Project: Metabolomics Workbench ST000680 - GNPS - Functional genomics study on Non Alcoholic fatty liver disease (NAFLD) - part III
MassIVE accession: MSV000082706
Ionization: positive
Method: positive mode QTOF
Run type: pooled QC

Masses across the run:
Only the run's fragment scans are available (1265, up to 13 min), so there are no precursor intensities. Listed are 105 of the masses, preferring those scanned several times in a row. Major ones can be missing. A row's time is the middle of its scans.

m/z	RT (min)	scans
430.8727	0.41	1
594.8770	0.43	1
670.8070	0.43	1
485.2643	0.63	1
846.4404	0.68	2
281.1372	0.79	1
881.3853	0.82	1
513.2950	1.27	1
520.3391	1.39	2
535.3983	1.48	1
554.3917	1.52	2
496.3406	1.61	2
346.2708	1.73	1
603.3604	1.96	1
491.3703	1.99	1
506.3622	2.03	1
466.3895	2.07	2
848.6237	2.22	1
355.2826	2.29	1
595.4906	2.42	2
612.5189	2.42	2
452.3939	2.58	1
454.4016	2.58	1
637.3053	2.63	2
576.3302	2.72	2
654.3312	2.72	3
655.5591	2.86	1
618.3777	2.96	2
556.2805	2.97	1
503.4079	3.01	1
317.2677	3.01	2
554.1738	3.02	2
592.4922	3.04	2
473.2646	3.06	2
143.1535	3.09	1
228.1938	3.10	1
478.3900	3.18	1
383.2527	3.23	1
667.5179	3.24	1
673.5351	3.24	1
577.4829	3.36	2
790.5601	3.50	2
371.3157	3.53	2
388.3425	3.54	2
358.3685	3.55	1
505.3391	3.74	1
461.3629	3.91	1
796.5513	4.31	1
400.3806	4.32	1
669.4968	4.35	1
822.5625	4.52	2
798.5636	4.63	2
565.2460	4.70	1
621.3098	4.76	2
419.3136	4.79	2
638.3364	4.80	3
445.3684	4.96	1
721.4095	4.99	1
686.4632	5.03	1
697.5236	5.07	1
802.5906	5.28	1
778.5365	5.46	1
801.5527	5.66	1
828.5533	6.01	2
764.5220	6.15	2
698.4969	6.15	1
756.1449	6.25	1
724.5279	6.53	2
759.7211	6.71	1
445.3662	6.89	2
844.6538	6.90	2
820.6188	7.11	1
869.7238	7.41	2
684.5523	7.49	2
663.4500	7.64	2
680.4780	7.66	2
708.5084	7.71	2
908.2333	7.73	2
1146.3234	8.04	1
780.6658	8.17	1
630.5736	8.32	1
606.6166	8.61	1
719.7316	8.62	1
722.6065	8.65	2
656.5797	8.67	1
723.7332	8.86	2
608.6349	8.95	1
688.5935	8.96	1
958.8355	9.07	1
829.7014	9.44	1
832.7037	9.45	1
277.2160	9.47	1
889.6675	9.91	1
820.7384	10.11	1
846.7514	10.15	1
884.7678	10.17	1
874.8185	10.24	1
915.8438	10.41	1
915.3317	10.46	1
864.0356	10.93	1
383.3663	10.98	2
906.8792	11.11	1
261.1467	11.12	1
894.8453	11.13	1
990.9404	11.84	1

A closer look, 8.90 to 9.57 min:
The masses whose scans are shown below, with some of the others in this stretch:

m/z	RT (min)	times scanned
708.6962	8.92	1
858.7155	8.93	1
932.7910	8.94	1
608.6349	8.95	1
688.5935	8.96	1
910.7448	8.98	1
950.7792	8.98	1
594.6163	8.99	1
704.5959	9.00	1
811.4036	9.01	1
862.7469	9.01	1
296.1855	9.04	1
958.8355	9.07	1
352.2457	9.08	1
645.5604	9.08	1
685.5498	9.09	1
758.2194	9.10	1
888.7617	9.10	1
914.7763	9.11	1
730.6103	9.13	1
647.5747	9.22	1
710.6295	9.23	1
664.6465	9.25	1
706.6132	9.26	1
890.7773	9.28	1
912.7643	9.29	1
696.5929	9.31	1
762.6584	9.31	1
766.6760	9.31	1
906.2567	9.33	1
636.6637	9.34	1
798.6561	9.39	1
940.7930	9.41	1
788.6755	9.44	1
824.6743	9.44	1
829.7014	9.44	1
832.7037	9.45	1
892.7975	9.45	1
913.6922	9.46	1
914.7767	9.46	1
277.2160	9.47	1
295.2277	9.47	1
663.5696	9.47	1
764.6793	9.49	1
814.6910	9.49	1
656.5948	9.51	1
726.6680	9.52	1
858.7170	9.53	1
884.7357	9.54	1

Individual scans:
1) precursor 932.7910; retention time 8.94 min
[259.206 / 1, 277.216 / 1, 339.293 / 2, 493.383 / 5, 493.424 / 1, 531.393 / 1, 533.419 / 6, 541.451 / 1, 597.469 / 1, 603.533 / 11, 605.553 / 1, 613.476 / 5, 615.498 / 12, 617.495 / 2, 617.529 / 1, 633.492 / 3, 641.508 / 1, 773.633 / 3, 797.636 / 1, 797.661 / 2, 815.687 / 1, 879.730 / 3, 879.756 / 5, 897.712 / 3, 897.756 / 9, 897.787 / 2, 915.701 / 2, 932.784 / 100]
Ion formula probably C57H106NO8+.
Annotated peaks: 932.784: C57H106NO8+ precursor; 897.756: C57H101O7+ (loss of H2O + NH3); 879.756: C53H101NO8+•; 815.687: C55H91O4+; 773.633: C48H85O7+; 617.495: C35H69O8+; 615.498: C39H67O5+; 605.553: C39H73O4+; 603.533: C39H71O4+; 597.469: C35H65O7+; 533.419: C33H57O5+; 493.424: C31H57O4+; 493.383: C37H49+; 339.293: C24H37N+•; 277.216: C18H29O2+; 259.206: C18H27O+

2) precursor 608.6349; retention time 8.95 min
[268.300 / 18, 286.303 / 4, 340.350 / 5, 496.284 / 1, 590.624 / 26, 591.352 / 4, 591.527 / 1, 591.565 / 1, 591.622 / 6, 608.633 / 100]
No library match. Candidate ion formulas, none certain: C40H82NO2+ 0.94. Top candidate: [M+H]+ of C40H81NO2. Under C40H82NO2+: assigned product ions: 590.624 C40H80NO+, 268.300 C18H38N+. Mass differences fit H2O to 590.624.

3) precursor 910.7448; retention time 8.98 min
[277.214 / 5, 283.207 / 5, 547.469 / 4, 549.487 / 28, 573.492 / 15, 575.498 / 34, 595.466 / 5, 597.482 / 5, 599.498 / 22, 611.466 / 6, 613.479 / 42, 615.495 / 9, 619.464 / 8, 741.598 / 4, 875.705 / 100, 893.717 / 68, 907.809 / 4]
The ion is C57H100NO7+.

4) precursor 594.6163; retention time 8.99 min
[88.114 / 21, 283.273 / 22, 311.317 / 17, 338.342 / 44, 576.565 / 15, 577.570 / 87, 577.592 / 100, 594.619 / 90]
Ion formula probably C39H80NO2+.
Annotated peaks: 594.619: C39H80NO2+ precursor; 577.592: C39H77O2+ (loss of NH3); 338.342: C22H44NO+

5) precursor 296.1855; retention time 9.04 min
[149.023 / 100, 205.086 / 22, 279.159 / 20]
[M+NH4]+ of C16H22O4; probably Dibutyl phthalate, CCCCOC(=O)c1ccccc1C(=O)OCCCC or a near isomer.
Annotated peaks: 279.159: C16H23O4+ (loss of NH3); 149.023: C8H5O3+
Ranked candidates for C16H22O4 [M+NH4]+: Dibutyl phthalate, CCCCOC(=O)c1ccccc1C(=O)OCCCC: 45%; Diisobutyl phthalate, CC(C)COC(=O)c1ccccc1C(=O)OCC(C)C: 3%; not listed: 52%

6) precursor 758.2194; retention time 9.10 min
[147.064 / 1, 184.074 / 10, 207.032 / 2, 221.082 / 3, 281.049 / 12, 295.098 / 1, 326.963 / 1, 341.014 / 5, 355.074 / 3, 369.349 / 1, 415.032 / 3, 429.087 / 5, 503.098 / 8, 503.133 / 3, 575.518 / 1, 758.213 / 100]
Reads as siloxane background ion.

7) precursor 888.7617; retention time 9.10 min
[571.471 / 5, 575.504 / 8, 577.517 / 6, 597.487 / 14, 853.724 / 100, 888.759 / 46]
C55H102NO7+; most likely C55H98O7 as [M+NH4]+. No structure assigned.
Annotated peaks: 888.759: C55H102NO7+ precursor; 853.724: C55H97O6+ (loss of H2O + NH3); 577.517: C37H69O4+; 575.504: C37H67O4+; 571.471: C37H63O4+

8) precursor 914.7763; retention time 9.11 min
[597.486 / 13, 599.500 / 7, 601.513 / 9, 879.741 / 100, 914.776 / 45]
Ion formula probably C57H104NO7+.
Annotated peaks: 914.776: C57H104NO7+ precursor; 879.741: C57H99O6+ (loss of H2O + NH3); 599.500: C39H67O4+; 597.486: C39H65O4+

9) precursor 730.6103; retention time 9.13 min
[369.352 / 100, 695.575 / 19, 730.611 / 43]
Probably CE 22:6;O, C49H76O3, as [M+NH4]+.
Annotated peaks: 730.611: C49H80NO3+ precursor; 695.575: C49H75O2+ (loss of H2O + NH3); 369.352: C27H45+

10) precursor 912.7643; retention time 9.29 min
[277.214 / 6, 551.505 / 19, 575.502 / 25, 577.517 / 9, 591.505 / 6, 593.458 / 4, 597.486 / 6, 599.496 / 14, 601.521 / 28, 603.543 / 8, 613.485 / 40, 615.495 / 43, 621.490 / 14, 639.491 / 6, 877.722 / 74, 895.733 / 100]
Ion formula probably C57H102NO7+.
Annotated peaks: 895.733: C57H99O7+ (loss of NH3); 877.722: C57H97O6+ (loss of H2O + NH3); 615.495: C39H67O5+; 613.485: C39H65O5+; 601.521: C39H69O4+; 597.486: C39H65O4+; 577.517: C37H69O4+; 575.502: C37H67O4+; 551.505: C35H67O4+; 277.214: C18H29O2+

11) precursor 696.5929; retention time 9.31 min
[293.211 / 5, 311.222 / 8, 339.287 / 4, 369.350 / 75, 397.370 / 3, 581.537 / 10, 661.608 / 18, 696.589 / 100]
C45H78NO4+; most likely C45H74O4 as [M+NH4]+. No structure assigned. Class: Steroids and steroid derivatives.
Annotated peaks: 696.589: C45H78NO4+ precursor; 369.350: C27H45+; 339.287: C21H39O3+; 311.222: C18H31O4+; 293.211: C18H29O3+

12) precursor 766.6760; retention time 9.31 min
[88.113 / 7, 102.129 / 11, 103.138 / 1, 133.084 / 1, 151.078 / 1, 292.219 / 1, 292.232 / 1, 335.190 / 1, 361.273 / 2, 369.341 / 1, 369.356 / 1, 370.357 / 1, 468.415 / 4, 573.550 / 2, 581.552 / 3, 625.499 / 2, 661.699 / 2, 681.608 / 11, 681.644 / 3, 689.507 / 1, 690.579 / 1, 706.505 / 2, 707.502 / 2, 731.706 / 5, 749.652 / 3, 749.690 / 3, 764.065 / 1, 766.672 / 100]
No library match. No confident formula. Mass differences fit NH3 to 749.652. Fragments with one fitting formula: 88.113 C5H14N+.

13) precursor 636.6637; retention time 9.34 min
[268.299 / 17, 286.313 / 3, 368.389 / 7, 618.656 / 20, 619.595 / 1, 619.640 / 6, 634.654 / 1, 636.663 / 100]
Tentatively N-[(2S,3R)-3-hydroxyoctadecan-2-yl]tetracosanamide, CCCCCCCCCCCCCCCCCCCCCCCC(=O)NC(C)C(O)CCCCCCCCCCCCCCC or a related isomer (C42H85NO2, [M+H]+).
Annotated peaks: 636.663: C42H86NO2+ precursor; 619.640: C42H83O2+ (loss of NH3); 618.656: C42H84NO+ (loss of H2O); 368.389: C24H50NO+; 268.299: C18H38N+

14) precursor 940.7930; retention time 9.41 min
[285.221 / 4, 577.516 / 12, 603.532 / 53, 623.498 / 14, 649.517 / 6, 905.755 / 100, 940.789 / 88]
Ion formula probably C59H106NO7+.
Annotated peaks: 940.789: C59H106NO7+ precursor; 905.755: C59H101O6+ (loss of H2O + NH3); 603.532: C39H71O4+; 577.516: C37H69O4+; 285.221: C20H29O+

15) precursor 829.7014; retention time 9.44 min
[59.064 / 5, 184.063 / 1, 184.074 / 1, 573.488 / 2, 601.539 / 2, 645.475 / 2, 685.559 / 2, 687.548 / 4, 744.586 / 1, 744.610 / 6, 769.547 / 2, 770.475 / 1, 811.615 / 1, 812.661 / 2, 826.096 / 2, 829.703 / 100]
The ion is C51H93N2O6+. This ion alone may not settle the call.

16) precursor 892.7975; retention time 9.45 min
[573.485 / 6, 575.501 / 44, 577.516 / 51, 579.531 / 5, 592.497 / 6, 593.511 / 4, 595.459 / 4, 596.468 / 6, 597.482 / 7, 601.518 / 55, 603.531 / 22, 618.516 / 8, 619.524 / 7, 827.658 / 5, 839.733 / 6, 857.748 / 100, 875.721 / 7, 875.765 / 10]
The ion is C55H106NO7+.

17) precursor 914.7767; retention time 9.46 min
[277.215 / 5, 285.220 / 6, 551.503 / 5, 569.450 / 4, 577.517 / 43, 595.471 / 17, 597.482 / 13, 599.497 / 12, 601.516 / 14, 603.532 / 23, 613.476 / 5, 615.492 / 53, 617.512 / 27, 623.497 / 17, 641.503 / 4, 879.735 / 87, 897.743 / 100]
The ion is C57H104NO7+.

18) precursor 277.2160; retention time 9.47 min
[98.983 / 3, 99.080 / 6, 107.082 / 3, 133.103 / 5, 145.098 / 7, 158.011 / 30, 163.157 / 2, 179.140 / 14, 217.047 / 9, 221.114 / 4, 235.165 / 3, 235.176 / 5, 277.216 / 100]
The ion is C18H29O2+. This ion alone may not settle the call.

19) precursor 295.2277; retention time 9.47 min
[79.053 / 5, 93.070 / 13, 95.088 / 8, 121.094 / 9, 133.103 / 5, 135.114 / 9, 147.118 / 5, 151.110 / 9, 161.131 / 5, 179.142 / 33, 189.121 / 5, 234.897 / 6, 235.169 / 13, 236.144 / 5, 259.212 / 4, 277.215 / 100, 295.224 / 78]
The ion is C18H31O3+.
Annotated peaks: 295.224: C18H31O3+ precursor; 277.215: C18H29O2+ (loss of H2O); 235.169: C15H23O2+ (loss of C3H8O); 179.142: C12H19O+; 161.131: C12H17+; 147.118: C11H15+; 93.070: C7H9+; 79.053: C6H7+

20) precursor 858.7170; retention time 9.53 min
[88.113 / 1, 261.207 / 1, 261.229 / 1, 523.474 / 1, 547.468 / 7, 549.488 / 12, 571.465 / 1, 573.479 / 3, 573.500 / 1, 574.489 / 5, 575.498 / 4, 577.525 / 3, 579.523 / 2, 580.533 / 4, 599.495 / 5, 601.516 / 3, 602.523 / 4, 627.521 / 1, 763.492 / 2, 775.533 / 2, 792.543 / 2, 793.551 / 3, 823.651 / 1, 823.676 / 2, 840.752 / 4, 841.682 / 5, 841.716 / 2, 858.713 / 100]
Ion formula probably C53H96NO7+.

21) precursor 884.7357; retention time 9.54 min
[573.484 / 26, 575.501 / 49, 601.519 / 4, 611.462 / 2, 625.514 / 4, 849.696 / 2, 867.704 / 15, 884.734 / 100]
Ion formula probably C55H98NO7+.
Annotated peaks: 884.734: C55H98NO7+ precursor; 867.704: C55H95O7+ (loss of NH3); 849.696: C55H93O6+ (loss of H2O + NH3); 601.519: C39H69O4+; 575.501: C37H67O4+; 573.484: C37H65O4+

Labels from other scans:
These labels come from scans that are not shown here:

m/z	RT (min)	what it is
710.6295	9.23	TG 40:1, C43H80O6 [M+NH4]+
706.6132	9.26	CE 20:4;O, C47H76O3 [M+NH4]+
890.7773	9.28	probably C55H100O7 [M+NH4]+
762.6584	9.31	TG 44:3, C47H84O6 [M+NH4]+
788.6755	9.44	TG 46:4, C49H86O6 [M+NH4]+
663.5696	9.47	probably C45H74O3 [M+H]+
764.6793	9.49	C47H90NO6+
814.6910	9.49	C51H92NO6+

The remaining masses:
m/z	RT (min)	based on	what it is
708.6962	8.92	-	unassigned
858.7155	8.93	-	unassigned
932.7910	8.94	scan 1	tentatively C57H106NO8+
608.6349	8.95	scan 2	unassigned
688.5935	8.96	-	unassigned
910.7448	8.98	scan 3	probably C57H100NO7+
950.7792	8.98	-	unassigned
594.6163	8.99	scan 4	tentatively C39H80NO2+
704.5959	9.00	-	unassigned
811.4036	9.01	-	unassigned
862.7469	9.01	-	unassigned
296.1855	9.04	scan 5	likely Dibutyl phthalate or an isomer, C16H22O4 [M+NH4]+, usually a lab contaminant
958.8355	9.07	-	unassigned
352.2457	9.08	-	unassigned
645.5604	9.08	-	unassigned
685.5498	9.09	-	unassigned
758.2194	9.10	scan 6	probably a siloxane background ion
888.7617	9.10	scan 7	probably C55H98O7 [M+NH4]+
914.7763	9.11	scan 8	tentatively C57H104NO7+
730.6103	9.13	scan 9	likely CE 22:6;O, C49H76O3 [M+NH4]+
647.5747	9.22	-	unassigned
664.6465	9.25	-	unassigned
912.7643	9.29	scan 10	tentatively C57H102NO7+
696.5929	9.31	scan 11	probably C45H74O4 [M+NH4]+
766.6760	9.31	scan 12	unassigned
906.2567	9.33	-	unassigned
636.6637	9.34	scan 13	tentatively N-[(2S,3R)-3-hydroxyoctadecan-2-yl]tetracosanamide or an isomer, C42H85NO2 [M+H]+
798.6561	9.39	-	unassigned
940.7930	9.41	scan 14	tentatively C59H106NO7+
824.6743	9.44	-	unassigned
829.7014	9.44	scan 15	probably C51H93N2O6+
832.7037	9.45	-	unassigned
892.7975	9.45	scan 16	probably C55H106NO7+
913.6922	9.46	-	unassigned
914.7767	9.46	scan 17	probably C57H104NO7+
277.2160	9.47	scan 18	probably C18H29O2+
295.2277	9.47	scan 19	C18H31O3+
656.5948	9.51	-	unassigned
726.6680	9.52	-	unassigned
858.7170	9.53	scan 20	tentatively C53H96NO7+
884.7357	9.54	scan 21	tentatively C55H98NO7+